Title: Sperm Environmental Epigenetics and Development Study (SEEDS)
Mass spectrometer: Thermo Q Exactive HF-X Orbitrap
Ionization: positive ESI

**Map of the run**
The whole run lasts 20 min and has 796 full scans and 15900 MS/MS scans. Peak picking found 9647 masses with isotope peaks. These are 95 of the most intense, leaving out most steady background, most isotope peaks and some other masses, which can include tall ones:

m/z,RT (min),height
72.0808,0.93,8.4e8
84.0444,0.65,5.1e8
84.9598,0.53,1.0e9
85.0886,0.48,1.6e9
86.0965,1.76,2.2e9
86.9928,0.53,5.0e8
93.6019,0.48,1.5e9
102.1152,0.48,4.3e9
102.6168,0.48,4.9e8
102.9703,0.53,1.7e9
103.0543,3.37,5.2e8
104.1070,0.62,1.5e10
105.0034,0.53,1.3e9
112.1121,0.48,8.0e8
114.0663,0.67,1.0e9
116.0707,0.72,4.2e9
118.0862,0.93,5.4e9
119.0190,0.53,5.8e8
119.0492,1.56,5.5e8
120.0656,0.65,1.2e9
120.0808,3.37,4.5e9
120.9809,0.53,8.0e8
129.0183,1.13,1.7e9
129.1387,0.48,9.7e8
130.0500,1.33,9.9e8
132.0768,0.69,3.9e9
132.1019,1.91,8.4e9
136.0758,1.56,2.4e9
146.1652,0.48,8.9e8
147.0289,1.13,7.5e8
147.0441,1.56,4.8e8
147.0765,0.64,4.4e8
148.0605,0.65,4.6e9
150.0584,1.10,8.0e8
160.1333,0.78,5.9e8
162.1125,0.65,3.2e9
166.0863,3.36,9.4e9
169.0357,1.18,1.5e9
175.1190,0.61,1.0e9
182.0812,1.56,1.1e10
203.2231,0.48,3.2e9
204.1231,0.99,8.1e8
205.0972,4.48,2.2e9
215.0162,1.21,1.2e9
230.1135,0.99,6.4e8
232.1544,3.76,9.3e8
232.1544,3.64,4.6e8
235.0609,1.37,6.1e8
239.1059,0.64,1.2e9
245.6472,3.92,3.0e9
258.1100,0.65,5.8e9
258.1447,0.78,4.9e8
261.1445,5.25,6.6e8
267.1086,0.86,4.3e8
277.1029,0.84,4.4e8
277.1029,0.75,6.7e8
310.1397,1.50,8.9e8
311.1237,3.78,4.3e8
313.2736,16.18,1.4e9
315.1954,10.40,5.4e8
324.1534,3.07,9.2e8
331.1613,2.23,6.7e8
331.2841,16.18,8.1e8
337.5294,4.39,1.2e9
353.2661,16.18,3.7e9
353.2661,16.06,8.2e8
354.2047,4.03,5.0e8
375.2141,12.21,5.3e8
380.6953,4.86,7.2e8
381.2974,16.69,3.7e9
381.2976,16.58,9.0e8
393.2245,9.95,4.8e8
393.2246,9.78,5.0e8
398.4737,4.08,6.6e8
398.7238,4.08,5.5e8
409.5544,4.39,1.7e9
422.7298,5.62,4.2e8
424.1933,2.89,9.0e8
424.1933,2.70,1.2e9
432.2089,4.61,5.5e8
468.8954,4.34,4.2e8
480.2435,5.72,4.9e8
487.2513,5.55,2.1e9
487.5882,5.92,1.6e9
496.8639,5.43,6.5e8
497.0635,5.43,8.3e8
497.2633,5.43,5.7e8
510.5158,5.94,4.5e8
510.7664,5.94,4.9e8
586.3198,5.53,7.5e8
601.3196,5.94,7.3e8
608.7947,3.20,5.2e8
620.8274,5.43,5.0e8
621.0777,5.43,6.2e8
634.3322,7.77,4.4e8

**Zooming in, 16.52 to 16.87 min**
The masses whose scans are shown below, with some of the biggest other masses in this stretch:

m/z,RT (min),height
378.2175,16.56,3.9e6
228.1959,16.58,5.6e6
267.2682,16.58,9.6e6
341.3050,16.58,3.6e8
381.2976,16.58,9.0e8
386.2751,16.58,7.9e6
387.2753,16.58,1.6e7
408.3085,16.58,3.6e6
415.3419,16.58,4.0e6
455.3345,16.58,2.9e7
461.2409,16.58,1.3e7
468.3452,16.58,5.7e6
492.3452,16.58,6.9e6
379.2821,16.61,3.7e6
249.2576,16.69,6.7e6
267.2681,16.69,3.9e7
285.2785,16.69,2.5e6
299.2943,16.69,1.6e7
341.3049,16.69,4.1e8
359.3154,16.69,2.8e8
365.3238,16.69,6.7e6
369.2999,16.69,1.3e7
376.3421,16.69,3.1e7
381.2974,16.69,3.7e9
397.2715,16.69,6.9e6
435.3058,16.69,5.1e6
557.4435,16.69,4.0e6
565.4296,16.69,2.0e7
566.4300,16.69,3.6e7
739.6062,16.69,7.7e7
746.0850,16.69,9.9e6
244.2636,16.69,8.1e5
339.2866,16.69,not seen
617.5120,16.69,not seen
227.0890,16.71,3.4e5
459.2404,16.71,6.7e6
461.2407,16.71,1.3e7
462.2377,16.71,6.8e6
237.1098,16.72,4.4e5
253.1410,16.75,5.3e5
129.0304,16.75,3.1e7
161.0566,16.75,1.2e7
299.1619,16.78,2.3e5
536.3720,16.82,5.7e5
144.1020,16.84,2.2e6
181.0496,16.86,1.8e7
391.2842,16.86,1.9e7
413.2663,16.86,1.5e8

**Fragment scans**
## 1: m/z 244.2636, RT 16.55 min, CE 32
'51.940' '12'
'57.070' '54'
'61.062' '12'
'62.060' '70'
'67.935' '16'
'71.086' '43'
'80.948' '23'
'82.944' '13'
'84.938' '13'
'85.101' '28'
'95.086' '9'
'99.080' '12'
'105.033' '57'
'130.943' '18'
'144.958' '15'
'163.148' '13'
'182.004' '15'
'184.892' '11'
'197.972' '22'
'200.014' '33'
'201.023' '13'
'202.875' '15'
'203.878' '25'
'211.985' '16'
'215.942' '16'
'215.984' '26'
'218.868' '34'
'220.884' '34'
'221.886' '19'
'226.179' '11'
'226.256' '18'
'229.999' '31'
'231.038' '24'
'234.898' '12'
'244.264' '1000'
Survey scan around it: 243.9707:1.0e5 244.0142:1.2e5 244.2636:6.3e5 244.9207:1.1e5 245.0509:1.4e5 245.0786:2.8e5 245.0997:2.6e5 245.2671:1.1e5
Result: Tentative composition C15H34NO+.

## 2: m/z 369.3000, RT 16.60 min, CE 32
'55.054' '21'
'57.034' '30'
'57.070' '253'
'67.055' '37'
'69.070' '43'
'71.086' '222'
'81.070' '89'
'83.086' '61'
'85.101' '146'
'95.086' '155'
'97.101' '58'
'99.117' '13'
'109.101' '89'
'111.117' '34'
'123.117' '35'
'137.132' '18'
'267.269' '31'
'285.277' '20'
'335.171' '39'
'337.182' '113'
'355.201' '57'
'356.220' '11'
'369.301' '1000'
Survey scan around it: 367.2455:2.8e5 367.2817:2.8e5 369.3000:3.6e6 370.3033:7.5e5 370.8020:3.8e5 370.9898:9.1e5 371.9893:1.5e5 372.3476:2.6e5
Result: Composition C22H41O4+; not identified further. Estimated probability 0.97.
Assigned peaks: 55.054 C4H7+; 57.034 C3H5O+; 57.070 C4H9+; 67.055 C5H7+; 69.070 C5H9+; 71.086 C5H11+; 81.070 C6H9+; 83.086 C6H11+; 85.101 C6H13+; 95.086 C7H11+; 97.101 C7H13+; 99.117 C7H15+; 109.101 C8H13+; 111.117 C8H15+; 123.117 C9H15+; 137.132 C10H17+; 267.269 C18H35O+ (loss of C4H6O3); 369.301 C22H41O4+ precursor

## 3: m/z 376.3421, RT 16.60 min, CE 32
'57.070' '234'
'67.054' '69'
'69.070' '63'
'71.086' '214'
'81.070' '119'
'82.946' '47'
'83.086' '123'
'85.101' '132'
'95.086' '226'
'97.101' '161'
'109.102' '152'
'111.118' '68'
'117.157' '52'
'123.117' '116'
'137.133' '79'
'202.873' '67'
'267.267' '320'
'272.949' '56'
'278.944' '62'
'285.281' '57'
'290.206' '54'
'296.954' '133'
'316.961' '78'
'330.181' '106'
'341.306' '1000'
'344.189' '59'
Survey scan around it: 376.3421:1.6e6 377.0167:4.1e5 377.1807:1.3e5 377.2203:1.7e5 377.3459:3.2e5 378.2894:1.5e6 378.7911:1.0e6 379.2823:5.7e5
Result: A weak lead: MG 18:0, C21H42O4, [M+NH4]+. Estimated probability 0.50.
Assigned peaks: 57.070 C4H9+; 67.054 C5H7+; 69.070 C5H9+; 71.086 C5H11+; 81.070 C6H9+; 83.086 C6H11+; 85.101 C6H13+; 95.086 C7H11+; 97.101 C7H13+; 109.102 C8H13+; 111.118 C8H15+; 123.117 C9H15+; 137.133 C10H17+; 341.306 C21H41O3+ (loss of H2O + NH3)

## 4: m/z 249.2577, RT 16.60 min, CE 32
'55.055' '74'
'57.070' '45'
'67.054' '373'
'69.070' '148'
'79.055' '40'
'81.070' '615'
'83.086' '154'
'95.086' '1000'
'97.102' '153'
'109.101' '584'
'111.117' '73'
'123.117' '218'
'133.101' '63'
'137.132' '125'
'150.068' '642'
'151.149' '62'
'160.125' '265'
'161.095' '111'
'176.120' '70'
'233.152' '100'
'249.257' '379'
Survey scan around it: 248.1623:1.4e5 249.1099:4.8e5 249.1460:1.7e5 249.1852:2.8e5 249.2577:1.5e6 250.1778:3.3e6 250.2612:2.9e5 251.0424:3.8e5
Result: Composition C18H33+; not identified further. Estimated probability 1.00.
Assigned peaks: 55.055 C4H7+ (loss of C14H26); 57.070 C4H9+ (loss of C14H24); 67.054 C5H7+ (loss of C13H26); 69.070 C5H9+ (loss of C13H24); 79.055 C6H7+ (loss of C12H26); 81.070 C6H9+ (loss of C12H24); 83.086 C6H11+ (loss of C12H22); 95.086 C7H11+ (loss of C11H22); 97.102 C7H13+ (loss of C11H20); 109.101 C8H13+ (loss of C10H20); 111.117 C8H15+ (loss of C10H18); 123.117 C9H15+ (loss of C9H18); 137.132 C10H17+ (loss of C8H16); 151.149 C11H19+ (loss of C7H14); 249.257 C18H33+ precursor

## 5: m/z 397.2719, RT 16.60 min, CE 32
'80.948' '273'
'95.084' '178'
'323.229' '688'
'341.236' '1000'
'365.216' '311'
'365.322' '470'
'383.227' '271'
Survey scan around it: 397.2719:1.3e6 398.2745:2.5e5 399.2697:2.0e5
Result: Elutes with scan 3, and the two masses fit one molecule, C21H42O4, as [M+NH4]+ there and [M+K]+ here. That would make the ion C21H42KO4+.

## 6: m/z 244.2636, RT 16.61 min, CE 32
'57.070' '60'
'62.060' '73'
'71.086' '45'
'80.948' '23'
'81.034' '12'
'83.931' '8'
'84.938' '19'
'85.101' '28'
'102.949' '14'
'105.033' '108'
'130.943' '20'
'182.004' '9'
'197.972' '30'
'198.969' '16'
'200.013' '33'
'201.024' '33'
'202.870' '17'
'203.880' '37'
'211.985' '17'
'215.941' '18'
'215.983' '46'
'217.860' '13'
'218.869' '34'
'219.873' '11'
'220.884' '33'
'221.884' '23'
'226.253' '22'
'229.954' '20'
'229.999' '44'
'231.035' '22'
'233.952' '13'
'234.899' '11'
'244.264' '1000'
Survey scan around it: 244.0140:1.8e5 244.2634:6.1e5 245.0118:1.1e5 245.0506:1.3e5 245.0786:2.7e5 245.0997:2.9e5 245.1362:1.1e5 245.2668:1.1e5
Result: C15H34NO+; most likely C15H33NO as [M+H]+. No structure assigned.

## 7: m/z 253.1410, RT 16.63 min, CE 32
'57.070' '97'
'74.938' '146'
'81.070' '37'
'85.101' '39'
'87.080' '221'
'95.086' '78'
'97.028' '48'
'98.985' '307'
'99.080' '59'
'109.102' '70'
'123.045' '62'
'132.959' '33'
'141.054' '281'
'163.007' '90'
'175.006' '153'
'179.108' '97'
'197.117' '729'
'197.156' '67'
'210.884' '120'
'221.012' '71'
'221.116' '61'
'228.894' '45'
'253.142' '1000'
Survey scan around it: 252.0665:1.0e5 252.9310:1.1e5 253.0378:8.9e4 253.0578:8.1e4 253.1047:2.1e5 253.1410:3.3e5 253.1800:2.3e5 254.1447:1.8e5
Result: Low-mass fragments fit 109.102 C8H13+, 99.080 C6H11O+, 95.086 C7H11+, 87.080 C5H11O+, 85.101 C6H13+, 81.070 C6H9+, 57.070 C4H9+. The spectrum may be mixed.

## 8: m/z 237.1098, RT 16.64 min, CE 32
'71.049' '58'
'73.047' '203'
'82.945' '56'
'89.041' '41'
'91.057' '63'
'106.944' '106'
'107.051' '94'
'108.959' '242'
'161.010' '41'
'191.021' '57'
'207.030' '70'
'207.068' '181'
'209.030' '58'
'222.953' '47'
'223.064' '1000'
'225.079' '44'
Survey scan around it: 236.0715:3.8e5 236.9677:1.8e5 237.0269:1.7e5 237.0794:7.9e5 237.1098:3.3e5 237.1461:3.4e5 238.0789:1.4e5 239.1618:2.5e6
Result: Likely siloxane background ion. Estimated probability 0.95. The spectrum may be mixed.

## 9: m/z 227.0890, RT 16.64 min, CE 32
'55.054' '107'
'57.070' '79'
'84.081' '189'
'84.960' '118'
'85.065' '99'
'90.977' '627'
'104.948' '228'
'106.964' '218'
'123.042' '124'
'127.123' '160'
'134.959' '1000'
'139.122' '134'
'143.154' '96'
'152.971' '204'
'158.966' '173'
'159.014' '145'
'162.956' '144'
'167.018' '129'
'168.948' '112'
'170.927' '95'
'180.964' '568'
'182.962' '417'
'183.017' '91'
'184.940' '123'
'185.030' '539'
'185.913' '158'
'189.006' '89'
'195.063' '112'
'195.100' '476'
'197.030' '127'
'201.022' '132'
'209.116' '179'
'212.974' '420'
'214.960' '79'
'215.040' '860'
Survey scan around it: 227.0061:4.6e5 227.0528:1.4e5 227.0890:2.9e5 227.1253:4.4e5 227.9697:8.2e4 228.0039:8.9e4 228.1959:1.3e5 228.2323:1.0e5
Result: Likely inorganic or metal-containing ion. Estimated probability 0.80. The spectrum may be mixed.

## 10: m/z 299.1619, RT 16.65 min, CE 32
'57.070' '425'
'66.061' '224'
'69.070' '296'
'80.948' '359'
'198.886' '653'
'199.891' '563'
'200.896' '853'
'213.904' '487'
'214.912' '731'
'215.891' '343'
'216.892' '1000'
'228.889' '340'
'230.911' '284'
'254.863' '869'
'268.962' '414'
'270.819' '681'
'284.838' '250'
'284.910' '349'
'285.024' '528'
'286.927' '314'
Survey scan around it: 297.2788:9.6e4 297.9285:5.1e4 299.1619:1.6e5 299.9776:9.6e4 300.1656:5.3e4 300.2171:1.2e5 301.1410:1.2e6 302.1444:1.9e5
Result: Tentative composition C17H24NaO3+. This ion alone may not settle the call. Much of the strong signal is not assigned to this ion.

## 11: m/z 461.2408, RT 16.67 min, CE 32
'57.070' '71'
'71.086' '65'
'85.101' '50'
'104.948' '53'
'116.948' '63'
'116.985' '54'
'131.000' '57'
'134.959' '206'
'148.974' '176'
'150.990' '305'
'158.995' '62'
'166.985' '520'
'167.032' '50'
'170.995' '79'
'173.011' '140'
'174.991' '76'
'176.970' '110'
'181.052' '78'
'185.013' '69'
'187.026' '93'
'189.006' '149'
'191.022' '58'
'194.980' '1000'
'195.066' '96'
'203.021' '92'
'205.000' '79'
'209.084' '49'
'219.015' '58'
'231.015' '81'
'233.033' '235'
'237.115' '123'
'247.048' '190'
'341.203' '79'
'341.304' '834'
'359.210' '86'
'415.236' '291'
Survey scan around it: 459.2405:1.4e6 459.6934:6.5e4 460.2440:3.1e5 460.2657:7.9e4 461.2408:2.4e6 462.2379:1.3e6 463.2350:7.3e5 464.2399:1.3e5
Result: Mass differences fit CH2O2 to 415.236. Low-mass fragments fit 71.086 C5H11+, 57.070 C4H9+.

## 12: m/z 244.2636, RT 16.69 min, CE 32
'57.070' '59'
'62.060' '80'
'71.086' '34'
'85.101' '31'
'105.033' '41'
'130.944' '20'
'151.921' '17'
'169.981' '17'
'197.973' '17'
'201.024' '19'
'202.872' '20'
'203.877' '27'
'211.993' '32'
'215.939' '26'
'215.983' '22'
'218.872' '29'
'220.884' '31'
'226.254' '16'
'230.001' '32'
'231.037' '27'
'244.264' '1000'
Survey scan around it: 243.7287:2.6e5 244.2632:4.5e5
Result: C15H34NO+; most likely C15H33NO as [M+H]+. No structure assigned.

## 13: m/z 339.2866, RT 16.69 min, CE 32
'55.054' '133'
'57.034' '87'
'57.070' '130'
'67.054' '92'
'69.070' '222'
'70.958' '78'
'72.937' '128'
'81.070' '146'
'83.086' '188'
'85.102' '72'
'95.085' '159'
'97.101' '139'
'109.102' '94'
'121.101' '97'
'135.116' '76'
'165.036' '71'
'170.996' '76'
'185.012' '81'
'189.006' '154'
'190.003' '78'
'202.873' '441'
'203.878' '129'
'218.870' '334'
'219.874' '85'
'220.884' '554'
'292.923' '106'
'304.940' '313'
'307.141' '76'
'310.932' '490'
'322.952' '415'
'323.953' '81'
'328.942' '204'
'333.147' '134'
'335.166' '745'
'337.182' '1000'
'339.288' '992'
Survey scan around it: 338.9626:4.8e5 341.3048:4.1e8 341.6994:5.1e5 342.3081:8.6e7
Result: Low-mass fragments fit 121.101 C9H13+, 109.102 C8H13+, 97.101 C7H13+, 95.085 C7H11+, 85.102 C6H13+, 83.086 C6H11+, 81.070 C6H9+, 69.070 C5H9+, 67.054 C5H7+, 57.070 C4H9+, 57.034 C3H5O+, 55.054 C4H7+.

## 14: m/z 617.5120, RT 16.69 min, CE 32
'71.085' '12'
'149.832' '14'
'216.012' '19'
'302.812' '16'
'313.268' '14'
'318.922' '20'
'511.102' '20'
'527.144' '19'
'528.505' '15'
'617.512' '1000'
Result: Composition C37H70NaO5+; not identified further. A better scan would help confirm this.

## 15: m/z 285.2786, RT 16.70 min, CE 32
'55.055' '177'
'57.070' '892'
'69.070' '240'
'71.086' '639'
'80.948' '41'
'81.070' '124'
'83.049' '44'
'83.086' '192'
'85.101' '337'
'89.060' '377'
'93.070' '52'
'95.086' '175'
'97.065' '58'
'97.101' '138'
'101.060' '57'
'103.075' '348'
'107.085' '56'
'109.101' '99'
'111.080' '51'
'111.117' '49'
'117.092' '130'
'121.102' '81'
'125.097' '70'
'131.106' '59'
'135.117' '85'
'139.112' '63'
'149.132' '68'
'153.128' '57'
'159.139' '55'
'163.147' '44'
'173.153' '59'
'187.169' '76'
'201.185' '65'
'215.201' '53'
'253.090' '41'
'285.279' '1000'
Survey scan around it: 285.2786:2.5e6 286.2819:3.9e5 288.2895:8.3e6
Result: Tentatively stearic acid, CCCCCCCCCCCCCCCCCC(=O)O or a related isomer (C18H36O2, [M+H]+). Estimated probability 0.51. Likely class: Fatty Acyls.
Assigned peaks: 55.055 C4H7+; 57.070 C4H9+; 69.070 C5H9+; 71.086 C5H11+; 81.070 C6H9+; 83.049 C5H7O+; 83.086 C6H11+; 85.101 C6H13+; 93.070 C7H9+; 95.086 C7H11+; 97.065 C6H9O+; 97.101 C7H13+ (loss of C11H24O2); 101.060 C5H9O2+ (loss of C13H28); 103.075 C5H11O2+ (loss of C13H26); 107.085 C8H11+; 109.101 C8H13+; 111.080 C7H11O+; 111.117 C8H15+ (loss of C10H22O2); 117.092 C6H13O2+ (loss of C12H24); 121.102 C9H13+; 125.097 C8H13O+; 135.117 C10H15+; 139.112 C9H15O+; 149.132 C11H17+; 153.128 C10H17O+; 173.153 C10H21O2+ (loss of C8H16); 187.169 C11H23O2+ (loss of C7H14); 201.185 C12H25O2+ (loss of C6H12); 215.201 C13H27O2+ (loss of C5H10); 285.279 C18H37O2+ precursor

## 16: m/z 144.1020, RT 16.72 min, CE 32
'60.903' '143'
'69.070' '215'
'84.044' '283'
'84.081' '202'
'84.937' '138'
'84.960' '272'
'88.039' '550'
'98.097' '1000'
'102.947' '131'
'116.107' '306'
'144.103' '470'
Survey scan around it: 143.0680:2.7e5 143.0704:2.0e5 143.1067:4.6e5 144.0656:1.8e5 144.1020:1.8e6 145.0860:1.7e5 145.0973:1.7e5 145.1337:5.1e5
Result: Composition C7H14NO2+; not identified further. Estimated probability 1.00. Likely class: Carboxylic acids and derivatives.
Assigned peaks: 69.070 C5H9+ (loss of C2H5NO2); 84.044 C4H6NO+ (loss of C3H8O); 84.081 C5H10N+ (loss of C2H4O2); 88.039 C3H6NO2+ (loss of C4H8); 98.097 C6H12N+ (loss of CH2O2); 116.107 C6H14NO+ (loss of CO); 144.103 C7H14NO2+ precursor

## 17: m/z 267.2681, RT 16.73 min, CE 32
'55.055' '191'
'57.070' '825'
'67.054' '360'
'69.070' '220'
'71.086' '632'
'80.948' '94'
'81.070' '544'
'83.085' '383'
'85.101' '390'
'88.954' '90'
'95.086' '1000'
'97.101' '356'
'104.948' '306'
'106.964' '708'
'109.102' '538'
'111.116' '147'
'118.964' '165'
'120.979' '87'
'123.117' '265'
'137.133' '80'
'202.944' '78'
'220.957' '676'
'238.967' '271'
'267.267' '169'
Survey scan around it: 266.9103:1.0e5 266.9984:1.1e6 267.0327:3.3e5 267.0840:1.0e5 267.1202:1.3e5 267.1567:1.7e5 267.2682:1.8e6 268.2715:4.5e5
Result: Comes out with scan 15, and the two masses fit one molecule, C18H36O2, as [M+H]+ there and [M+H-H2O]+ here. The ion is then C18H35O+.
Assigned peaks: 55.055 C4H7+; 57.070 C4H9+; 67.054 C5H7+; 69.070 C5H9+ (loss of C13H26O); 71.086 C5H11+ (loss of C13H24O); 81.070 C6H9+ (loss of C12H26O); 83.085 C6H11+ (loss of C12H24O); 85.101 C6H13+ (loss of C12H22O); 95.086 C7H11+ (loss of C11H24O); 97.101 C7H13+ (loss of C11H22O); 109.102 C8H13+ (loss of C10H22O); 123.117 C9H15+ (loss of C9H20O); 137.133 C10H17+ (loss of C8H18O); 267.267 C18H35O+ precursor

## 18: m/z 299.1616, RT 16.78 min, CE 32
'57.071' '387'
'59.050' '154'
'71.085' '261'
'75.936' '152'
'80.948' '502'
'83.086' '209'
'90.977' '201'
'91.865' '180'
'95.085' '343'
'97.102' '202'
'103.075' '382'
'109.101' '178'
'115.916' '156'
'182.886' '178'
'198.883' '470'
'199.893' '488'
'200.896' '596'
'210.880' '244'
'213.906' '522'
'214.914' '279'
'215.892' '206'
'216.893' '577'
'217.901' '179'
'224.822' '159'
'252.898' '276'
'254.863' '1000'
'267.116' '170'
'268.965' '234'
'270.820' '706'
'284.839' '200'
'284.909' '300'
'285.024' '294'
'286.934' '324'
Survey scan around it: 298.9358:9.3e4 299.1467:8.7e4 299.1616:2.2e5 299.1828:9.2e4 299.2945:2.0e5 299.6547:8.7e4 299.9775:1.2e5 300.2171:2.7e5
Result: Tentative composition C17H24NaO3+. This ion alone may not settle the call. Much of the strong signal is not assigned to this ion. The spectrum may be mixed.

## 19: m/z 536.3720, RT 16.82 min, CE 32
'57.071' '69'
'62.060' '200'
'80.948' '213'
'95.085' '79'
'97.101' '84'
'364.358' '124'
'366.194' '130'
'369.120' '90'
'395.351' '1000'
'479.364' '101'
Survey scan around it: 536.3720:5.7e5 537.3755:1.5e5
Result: lysophosphatidylethanolamine; LPE 22:1; C27H54NO7P; [M+H]+. The chain is known only by its carbons and double bonds.
Assigned peaks: 62.060 C2H8NO+; 95.085 C7H11+; 97.101 C7H13+; 364.358 C24H46NO+ (loss of C3H9O6P); 395.351 C25H47O3+ (loss of C2H8NO4P)

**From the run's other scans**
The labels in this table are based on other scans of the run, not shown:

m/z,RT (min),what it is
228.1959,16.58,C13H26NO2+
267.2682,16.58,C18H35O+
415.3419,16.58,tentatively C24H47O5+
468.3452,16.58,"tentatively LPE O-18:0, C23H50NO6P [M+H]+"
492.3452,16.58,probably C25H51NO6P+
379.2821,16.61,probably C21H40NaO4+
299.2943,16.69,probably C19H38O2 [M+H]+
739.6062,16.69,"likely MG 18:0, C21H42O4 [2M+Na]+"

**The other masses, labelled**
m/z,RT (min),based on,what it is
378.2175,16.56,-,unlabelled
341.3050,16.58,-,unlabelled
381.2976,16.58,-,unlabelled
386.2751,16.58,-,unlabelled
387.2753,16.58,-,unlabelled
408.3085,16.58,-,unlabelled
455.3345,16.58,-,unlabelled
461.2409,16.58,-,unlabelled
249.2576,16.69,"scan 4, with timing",probably [M+H-2H2O]+ of the molecule that gives 285.2785 (tentatively stearic acid or an isomer)
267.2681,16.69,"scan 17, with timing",probably [M+H-H2O]+ of the molecule that gives 285.2785 (tentatively stearic acid or an isomer)
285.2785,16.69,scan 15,"tentatively stearic acid or an isomer, C18H36O2 [M+H]+"
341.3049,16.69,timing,probably [M+H-H2O]+ of the molecule that gives 739.6062 (likely MG 18:0)
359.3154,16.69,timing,probably [M+H]+ of the molecule that gives 739.6062 (likely MG 18:0)
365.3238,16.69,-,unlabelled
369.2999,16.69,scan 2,C22H41O4+
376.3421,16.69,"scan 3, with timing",probably [M+NH4]+ of the molecule that gives 739.6062 (likely MG 18:0)
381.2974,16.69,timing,probably [M+Na]+ of the molecule that gives 739.6062 (likely MG 18:0)
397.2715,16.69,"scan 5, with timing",probably [M+K]+ of the molecule that gives 739.6062 (likely MG 18:0)
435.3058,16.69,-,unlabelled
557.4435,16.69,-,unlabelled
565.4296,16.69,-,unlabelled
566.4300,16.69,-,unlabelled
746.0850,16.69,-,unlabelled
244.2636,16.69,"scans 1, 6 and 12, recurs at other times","probably C15H33NO [M+H]+ (perhaps background, or a peak's tail)"
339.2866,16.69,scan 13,unlabelled
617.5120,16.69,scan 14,"probably C37H70NaO5+ (not in the survey scan, so doubtful)"
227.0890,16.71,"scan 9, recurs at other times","probably an inorganic or metal-containing ion (perhaps background, or a peak's tail)"
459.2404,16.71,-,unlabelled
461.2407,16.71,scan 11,unlabelled
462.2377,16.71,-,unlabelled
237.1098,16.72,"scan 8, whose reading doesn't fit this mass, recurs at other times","unlabelled (perhaps background, or a peak's tail)"
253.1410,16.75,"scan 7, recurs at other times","unlabelled (perhaps background, or a peak's tail)"
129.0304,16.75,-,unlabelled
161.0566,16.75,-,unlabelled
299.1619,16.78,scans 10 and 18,tentatively C17H24NaO3+ (the spectrum may be mixed)
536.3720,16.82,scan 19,"LPE 22:1, C27H54NO7P [M+H]+"
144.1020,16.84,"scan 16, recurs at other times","C7H14NO2+ (perhaps background, or a peak's tail)"
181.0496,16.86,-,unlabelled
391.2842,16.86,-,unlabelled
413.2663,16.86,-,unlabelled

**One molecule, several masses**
- At 16.69 min, 6 masses probably come from one molecule, likely MG 18:0 (C21H42O4): 739.6062 [2M+Na]+, 359.3154 [M+H]+, 381.2974 [M+Na]+, 376.3421 [M+NH4]+, 397.2715 [M+K]+ and 341.3049 [M+H-H2O]+.
- At 16.69 min, 3 masses probably come from one molecule, tentatively stearic acid or an isomer (C18H36O2): 285.2785 [M+H]+, 267.2681 [M+H-H2O]+ and 249.2576 [M+H-2H2O]+.